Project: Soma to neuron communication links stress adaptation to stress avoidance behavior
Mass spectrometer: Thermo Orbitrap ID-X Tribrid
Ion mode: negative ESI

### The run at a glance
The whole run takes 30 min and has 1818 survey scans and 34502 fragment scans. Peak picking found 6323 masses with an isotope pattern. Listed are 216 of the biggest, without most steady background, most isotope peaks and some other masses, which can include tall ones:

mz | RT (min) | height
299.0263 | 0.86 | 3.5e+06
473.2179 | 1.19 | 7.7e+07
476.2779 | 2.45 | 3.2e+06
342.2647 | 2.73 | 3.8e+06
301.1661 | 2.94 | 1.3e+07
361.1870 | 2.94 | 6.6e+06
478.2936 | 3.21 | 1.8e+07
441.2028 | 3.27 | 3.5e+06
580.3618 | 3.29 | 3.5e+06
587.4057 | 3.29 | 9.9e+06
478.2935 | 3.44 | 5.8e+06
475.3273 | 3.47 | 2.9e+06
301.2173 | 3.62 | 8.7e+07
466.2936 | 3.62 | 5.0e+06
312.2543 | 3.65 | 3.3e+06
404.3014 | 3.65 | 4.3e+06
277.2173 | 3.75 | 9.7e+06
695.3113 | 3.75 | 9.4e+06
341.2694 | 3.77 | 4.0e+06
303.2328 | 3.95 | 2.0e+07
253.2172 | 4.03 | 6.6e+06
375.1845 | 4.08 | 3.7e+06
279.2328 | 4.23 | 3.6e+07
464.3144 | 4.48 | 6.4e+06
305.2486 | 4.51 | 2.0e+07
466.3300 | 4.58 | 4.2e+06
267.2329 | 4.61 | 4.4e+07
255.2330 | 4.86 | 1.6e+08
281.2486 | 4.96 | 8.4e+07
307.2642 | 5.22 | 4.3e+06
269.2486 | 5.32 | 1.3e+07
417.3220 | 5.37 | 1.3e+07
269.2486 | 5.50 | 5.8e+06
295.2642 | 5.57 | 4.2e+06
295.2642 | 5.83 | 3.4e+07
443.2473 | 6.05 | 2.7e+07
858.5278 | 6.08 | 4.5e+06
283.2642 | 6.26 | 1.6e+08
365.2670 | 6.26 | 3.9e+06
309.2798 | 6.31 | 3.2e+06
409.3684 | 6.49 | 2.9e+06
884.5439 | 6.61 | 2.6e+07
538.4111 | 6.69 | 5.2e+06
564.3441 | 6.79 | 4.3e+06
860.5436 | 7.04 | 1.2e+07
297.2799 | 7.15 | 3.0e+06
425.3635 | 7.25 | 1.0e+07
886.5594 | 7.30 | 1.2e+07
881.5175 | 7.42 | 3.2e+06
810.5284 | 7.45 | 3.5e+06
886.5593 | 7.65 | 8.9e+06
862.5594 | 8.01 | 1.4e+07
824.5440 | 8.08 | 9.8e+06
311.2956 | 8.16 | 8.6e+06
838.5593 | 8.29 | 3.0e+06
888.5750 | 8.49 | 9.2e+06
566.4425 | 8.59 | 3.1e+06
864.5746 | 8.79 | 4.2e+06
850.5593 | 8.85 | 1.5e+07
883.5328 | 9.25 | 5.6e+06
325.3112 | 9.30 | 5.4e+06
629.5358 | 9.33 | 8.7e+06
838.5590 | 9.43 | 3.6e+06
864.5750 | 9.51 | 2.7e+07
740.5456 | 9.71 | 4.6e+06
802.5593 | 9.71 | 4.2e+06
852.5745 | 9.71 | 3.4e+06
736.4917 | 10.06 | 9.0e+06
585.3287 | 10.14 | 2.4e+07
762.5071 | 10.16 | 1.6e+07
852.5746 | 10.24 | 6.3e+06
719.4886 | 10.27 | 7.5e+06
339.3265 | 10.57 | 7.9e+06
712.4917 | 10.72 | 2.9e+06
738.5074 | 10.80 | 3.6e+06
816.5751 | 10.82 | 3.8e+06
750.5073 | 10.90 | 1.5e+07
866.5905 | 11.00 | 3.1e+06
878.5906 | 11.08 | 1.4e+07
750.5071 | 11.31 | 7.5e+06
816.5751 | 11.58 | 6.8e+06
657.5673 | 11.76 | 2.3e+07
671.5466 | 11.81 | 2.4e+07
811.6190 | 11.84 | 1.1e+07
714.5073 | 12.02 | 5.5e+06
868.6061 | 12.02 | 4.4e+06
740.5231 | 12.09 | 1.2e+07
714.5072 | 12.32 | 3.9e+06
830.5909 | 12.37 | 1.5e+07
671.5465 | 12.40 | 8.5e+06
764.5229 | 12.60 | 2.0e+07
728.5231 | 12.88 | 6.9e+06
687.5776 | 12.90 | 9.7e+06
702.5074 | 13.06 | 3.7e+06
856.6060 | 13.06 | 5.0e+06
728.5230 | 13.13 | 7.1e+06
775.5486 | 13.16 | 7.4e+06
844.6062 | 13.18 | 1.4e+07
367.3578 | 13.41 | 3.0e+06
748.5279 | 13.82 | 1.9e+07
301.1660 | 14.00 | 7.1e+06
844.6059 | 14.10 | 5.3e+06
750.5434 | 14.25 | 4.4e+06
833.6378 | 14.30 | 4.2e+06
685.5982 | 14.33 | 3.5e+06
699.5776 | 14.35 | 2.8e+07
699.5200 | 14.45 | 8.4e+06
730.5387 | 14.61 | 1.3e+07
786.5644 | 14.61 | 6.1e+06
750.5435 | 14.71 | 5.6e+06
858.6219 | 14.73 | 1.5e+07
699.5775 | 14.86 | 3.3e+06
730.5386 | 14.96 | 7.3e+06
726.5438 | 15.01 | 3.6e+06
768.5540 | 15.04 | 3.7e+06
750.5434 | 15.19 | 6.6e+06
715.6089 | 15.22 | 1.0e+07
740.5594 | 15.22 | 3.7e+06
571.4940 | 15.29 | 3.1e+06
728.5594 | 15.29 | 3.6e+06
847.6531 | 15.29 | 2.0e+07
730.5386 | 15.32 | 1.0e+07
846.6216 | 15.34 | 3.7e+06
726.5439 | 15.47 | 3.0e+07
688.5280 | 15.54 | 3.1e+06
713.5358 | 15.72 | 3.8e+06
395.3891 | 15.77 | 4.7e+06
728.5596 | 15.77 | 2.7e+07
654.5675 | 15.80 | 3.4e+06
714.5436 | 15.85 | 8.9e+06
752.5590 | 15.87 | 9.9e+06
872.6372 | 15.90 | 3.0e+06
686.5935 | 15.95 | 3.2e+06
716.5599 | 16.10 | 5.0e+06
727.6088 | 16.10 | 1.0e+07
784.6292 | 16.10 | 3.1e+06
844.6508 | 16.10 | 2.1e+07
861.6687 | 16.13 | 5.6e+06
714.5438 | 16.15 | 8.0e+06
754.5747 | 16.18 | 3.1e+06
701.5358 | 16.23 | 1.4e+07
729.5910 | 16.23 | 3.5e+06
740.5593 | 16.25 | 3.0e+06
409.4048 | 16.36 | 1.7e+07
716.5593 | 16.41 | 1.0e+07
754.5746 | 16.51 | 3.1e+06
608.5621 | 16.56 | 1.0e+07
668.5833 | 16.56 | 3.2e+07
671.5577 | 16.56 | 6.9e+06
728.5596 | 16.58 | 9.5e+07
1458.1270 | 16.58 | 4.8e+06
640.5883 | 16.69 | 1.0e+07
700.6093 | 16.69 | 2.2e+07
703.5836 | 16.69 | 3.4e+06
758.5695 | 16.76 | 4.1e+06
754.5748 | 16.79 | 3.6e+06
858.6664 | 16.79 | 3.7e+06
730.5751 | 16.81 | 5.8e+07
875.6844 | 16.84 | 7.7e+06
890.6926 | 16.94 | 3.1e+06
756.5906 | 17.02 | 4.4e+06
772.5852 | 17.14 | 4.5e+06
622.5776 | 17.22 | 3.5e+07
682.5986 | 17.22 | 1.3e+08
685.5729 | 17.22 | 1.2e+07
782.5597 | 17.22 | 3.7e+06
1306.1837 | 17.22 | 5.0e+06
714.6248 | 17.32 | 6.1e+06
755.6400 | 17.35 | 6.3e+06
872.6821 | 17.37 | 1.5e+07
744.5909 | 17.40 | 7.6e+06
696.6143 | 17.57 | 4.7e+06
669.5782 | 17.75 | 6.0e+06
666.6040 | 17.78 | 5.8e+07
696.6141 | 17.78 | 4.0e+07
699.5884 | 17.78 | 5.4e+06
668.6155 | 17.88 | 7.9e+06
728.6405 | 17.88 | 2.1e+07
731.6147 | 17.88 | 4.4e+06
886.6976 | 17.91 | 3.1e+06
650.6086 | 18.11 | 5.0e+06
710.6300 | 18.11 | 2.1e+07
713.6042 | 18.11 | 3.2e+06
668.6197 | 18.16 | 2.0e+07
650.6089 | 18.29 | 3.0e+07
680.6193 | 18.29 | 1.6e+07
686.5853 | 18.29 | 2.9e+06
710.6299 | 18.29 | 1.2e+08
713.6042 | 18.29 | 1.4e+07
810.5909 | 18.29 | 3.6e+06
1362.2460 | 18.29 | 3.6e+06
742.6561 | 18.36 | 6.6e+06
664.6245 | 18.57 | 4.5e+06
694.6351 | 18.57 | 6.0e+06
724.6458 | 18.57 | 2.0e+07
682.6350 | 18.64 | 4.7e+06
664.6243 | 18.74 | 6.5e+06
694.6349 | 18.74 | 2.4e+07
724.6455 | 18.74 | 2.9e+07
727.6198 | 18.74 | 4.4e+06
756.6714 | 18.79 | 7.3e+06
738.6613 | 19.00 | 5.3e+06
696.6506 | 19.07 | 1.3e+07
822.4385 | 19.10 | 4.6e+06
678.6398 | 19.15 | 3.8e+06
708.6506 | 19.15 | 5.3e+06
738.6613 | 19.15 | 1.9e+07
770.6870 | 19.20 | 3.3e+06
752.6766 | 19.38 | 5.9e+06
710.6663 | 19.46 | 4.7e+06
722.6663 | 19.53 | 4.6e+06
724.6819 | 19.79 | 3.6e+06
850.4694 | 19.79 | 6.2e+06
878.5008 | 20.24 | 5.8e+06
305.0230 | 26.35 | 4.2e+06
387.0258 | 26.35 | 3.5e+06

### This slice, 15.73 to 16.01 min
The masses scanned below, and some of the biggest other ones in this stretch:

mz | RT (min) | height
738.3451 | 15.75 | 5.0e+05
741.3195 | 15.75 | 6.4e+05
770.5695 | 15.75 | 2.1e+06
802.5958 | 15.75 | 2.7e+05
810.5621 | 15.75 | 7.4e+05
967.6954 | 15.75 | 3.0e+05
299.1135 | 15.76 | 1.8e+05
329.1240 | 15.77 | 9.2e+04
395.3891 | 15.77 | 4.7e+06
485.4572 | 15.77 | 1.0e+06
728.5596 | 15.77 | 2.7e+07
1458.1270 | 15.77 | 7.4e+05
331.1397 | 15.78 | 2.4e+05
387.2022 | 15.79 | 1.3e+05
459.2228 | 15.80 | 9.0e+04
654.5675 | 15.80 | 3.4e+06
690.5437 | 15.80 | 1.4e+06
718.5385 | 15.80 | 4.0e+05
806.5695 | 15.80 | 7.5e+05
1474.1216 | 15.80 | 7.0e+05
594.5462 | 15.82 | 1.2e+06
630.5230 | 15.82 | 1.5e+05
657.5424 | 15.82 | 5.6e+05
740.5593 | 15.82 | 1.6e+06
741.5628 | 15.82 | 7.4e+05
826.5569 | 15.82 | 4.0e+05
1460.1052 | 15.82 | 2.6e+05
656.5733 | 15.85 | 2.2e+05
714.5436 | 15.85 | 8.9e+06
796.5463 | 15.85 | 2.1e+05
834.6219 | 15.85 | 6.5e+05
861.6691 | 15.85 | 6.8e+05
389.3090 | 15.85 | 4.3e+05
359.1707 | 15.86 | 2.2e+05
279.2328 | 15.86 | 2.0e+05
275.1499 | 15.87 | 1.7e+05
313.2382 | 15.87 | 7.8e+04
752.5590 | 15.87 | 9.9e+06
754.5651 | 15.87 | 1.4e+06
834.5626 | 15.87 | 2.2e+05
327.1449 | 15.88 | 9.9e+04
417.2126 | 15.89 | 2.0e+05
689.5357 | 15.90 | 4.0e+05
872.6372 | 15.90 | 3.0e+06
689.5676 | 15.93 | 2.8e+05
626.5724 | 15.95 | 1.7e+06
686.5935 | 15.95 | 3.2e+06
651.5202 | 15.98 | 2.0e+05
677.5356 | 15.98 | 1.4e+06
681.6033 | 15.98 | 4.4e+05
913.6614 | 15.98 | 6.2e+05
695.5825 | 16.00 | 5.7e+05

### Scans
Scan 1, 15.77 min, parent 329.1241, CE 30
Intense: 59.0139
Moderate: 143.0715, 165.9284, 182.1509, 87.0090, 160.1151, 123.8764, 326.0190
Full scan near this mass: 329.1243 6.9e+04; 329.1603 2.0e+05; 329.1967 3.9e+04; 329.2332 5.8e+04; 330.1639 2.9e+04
The ion is C15H21O8-. This scan alone may not settle the call. (p = 0.94) The spectrum may be mixed.
Peaks: 59.0139 = C2H3O2-; 87.0090 = C3H3O3-; 143.0715 = C7H11O3- loss of C8H10O5

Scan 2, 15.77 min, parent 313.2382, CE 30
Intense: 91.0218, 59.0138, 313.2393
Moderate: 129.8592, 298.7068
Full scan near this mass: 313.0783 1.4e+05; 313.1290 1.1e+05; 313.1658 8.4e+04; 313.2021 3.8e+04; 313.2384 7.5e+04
Ion formula probably C18H33O4-. Much of the strong signal is not assigned to this ion. The spectrum may be mixed.

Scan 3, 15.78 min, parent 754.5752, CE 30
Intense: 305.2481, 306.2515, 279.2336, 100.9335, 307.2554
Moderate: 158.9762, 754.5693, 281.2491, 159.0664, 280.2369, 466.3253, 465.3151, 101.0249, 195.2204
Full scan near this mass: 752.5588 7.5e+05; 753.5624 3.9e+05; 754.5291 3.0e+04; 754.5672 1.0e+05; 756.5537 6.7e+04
Likely the lipid PE O-38:3 (C43H82NO7P, [M-H]-). (p = 0.87).
Peaks: 101.0249 = C4H5O3-; 159.0664 = C7H11O4-; 279.2336 = C18H31O2-; 281.2491 = C18H33O2-; 305.2481 = C20H33O2-; 465.3151 = C27H46O4P-; 754.5693 = C43H81NO7P- (precursor)

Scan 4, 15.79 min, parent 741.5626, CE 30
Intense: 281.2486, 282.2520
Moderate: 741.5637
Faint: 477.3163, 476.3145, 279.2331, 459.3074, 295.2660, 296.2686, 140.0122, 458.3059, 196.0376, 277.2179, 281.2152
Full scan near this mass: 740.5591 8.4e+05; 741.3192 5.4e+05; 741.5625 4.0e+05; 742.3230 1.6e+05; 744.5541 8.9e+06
Ion formula probably C42H79NO7P-. The spectrum may be mixed.

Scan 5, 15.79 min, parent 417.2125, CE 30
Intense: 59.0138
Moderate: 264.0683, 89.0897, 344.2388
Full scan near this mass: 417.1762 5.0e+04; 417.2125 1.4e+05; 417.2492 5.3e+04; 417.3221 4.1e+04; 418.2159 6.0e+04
The ion is C20H33O9-. This scan alone may not settle the call. (p = 0.95) The spectrum may be mixed.
Peaks: 59.0138 = C2H3O2-

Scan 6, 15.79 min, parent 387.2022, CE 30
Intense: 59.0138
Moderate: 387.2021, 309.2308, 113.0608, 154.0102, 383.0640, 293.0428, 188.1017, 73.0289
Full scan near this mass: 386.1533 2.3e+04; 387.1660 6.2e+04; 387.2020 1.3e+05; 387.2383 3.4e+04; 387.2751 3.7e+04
The ion is C19H31O8-. This scan alone may not settle the call. (p = 0.97) The spectrum may be mixed.
Peaks: 59.0138 = C2H3O2-; 73.0289 = C3H5O2-; 113.0608 = C6H9O2-; 387.2021 = C19H31O8- (precursor)

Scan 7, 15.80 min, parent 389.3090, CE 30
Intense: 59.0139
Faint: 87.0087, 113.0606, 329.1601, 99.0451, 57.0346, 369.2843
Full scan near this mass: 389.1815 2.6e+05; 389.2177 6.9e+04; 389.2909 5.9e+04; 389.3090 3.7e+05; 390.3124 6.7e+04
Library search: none. Formula candidates: C22H45O3S- 0.64. Top candidate: [M-H]- of C22H46O3S. Assuming C22H45O3S-: assigned product ions: 87.0087 C3H3O3-, 59.0139 C2H3O2-. The spectrum may be mixed.

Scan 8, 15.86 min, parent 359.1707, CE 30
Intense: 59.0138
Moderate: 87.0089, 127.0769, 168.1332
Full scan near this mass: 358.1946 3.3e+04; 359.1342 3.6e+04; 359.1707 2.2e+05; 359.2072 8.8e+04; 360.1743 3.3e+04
The ion is C17H27O8-. (p = 0.92).
Peaks: 59.0138 = C2H3O2-; 87.0089 = C3H3O3-; 127.0769 = C7H11O2-

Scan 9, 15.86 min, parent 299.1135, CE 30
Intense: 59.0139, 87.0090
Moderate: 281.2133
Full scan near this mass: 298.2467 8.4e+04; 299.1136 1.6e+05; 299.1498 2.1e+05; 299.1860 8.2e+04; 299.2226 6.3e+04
The ion is C14H19O7-. (p = 0.93).
Peaks: 59.0139 = C2H3O2-; 87.0090 = C3H3O3-

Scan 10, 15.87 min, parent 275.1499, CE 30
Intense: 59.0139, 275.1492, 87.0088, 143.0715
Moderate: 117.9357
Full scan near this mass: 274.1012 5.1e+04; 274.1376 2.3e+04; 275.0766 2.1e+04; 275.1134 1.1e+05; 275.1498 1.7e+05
The ion is C13H23O6-. (p = 0.94).
Peaks: 59.0139 = C2H3O2-; 87.0088 = C3H3O3- loss of C10H20O3; 143.0715 = C7H11O3- loss of C6H12O3; 275.1492 = C13H23O6- (precursor)

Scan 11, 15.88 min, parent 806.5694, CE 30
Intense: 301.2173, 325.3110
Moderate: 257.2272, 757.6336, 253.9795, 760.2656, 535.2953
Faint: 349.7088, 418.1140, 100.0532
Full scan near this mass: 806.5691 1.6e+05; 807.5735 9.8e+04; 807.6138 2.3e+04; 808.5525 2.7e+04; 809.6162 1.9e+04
Ion formula probably C46H81NO8P-.
Peaks: 257.2272 = C19H29-; 301.2173 = C20H29O2-; 325.3110 = C21H41O2-

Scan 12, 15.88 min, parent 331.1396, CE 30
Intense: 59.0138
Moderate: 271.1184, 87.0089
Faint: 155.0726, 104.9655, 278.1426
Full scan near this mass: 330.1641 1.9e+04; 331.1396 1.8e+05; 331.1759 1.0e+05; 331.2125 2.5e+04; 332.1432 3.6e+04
The ion is C15H23O8-. (p = 0.99).
Peaks: 59.0138 = C2H3O2-; 87.0089 = C3H3O3-; 271.1184 = C13H19O6- loss of C2H4O2

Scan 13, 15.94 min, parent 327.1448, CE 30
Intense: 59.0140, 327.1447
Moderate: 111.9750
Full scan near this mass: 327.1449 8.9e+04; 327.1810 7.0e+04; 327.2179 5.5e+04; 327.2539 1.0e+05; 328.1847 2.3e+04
Ion formula probably C16H23O7-. This scan alone may not settle the call. (p = 0.84) The spectrum may be mixed.
Peaks: 59.0140 = C2H3O2-; 327.1447 = C16H23O7- (precursor)

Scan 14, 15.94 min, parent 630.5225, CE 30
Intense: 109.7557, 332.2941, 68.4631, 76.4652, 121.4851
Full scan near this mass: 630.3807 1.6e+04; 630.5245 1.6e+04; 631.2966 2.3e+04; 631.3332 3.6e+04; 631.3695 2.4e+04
Ion formula probably C36H73NO5P-. This ion alone may not settle the call. Much of the strong signal is not assigned to this ion. The spectrum may be mixed.

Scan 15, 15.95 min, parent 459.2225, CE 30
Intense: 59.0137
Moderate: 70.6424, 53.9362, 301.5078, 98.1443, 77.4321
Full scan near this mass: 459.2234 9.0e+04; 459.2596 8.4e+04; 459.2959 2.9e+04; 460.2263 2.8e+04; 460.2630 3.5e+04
Ion formula probably C22H35O10-. This scan alone may not settle the call. (p = 0.84) The spectrum may be mixed.
Peaks: 59.0137 = C2H3O2-

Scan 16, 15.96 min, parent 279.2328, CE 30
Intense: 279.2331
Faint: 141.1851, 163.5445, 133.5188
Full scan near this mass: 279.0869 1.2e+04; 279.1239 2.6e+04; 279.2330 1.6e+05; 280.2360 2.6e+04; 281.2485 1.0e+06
The ion is C18H31O2-. May be an in-source fragment.

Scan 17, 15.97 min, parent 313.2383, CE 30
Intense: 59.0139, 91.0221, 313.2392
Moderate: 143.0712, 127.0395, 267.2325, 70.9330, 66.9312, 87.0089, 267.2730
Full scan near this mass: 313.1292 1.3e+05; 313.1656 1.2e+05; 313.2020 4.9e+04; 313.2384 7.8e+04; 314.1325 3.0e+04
Ion formula probably C18H33O4-. (p = 0.57) The spectrum may be mixed.
Peaks: 59.0139 = C2H3O2-; 87.0089 = C3H3O3-; 127.0395 = C6H7O3- loss of C12H26O; 143.0712 = C7H11O3- loss of C11H22O; 267.2325 = C17H31O2- loss of CH2O2; 313.2392 = C18H33O4- (precursor)

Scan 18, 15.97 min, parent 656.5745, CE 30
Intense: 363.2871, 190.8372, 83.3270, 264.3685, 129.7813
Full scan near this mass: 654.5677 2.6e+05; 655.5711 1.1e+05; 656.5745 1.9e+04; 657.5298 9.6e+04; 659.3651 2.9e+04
Ion formula probably C39H76NO6-. The selected precursor is its M+2 isotope peak.

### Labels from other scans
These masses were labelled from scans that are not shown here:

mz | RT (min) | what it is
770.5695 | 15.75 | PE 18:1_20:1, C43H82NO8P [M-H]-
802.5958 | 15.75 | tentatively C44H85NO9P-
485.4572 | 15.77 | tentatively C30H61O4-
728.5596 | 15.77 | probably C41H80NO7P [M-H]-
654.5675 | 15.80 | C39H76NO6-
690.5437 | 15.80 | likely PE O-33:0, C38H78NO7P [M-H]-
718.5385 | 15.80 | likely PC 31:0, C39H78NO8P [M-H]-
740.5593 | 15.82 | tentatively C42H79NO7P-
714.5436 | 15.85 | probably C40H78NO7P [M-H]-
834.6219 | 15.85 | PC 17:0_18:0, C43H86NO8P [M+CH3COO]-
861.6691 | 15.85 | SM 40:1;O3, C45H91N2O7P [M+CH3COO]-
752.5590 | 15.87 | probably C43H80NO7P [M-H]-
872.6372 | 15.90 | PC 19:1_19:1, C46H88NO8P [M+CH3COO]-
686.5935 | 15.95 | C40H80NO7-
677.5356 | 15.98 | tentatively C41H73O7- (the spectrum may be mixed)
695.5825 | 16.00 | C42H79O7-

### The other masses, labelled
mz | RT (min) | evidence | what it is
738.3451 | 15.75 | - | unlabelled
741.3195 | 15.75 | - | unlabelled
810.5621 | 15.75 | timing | probably [M-H+CH3COONa]- of the molecule that gives 728.5596 (C41H80NO7P)
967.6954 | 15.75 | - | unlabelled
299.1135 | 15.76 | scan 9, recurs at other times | C14H19O7- (perhaps background, or a peak's tail)
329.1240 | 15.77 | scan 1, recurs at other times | probably C15H21O8- (the spectrum may be mixed) (perhaps background, or a peak's tail)
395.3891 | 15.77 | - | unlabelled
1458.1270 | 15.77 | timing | probably [2M-H]- of the molecule that gives 728.5596 (C41H80NO7P)
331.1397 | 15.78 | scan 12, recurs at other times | C15H23O8- (perhaps background, or a peak's tail)
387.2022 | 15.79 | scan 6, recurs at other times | probably C19H31O8- (the spectrum may be mixed) (perhaps background, or a peak's tail)
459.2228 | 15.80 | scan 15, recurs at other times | tentatively C22H35O10- (the spectrum may be mixed) (perhaps background, or a peak's tail)
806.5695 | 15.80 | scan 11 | tentatively C46H81NO8P-
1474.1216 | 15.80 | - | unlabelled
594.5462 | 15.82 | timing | probably [M-H]- of the molecule that gives 654.5675 (C37H73NO4)
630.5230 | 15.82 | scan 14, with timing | tentatively C36H73NO5P- (the spectrum may be mixed), though it may just be [M+Cl]- of the molecule that gives 654.5675 (C37H73NO4)
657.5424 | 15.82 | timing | probably [M+NO3]- of the molecule that gives 654.5675 (C37H73NO4)
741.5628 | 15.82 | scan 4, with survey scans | probably an isotope peak of 740.5593
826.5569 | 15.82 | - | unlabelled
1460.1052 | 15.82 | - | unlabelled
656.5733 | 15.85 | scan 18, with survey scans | probably an isotope peak of 654.5675
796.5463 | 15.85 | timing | probably [M-H+CH3COONa]- of the molecule that gives 714.5436 (C40H78NO7P)
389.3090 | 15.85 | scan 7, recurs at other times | unlabelled (perhaps background, or a peak's tail)
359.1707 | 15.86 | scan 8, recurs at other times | C17H27O8- (perhaps background, or a peak's tail)
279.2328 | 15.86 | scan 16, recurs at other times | probably C18H31O2- (perhaps background, or a peak's tail)
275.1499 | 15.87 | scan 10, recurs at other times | C13H23O6- (perhaps background, or a peak's tail)
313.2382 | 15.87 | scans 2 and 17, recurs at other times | tentatively C18H33O4- (the spectrum may be mixed) (perhaps background, or a peak's tail)
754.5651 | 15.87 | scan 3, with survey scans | probably an isotope peak of 752.5590, and not the ion that its scan alone suggests
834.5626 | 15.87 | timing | probably [M-H+CH3COONa]- of the molecule that gives 752.5590 (C43H80NO7P)
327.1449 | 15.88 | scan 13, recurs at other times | tentatively C16H23O7- (the spectrum may be mixed) (perhaps background, or a peak's tail)
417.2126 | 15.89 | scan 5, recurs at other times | probably C20H33O9- (the spectrum may be mixed) (perhaps background, or a peak's tail)
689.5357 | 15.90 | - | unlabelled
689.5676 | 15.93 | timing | probably [M+NO3]- of the molecule that gives 686.5935 (C38H77NO5)
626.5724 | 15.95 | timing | probably [M-H]- of the molecule that gives 686.5935 (C38H77NO5)
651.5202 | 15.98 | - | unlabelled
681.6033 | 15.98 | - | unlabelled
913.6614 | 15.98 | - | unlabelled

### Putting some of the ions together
- At 15.77 min, 3 masses probably come from one molecule, C41H80NO7P: 728.5596 [M-H]-, 810.5621 [M-H+CH3COONa]- and 1458.1270 [2M-H]-.
- At 15.80 min, 3 masses probably come from one molecule, C37H73NO4: 654.5675 [M+CH3COO]-, 594.5462 [M-H]- and 657.5424 [M+NO3]-.
- At 15.85 min, 2 masses probably come from one molecule, C40H78NO7P: 714.5436 [M-H]- and 796.5463 [M-H+CH3COONa]-.
- At 15.87 min, 2 masses probably come from one molecule, C43H80NO7P: 752.5590 [M-H]- and 834.5626 [M-H+CH3COONa]-.
- At 15.95 min, 3 masses probably come from one molecule, C38H77NO5: 686.5935 [M+CH3COO]-, 626.5724 [M-H]- and 689.5676 [M+NO3]-.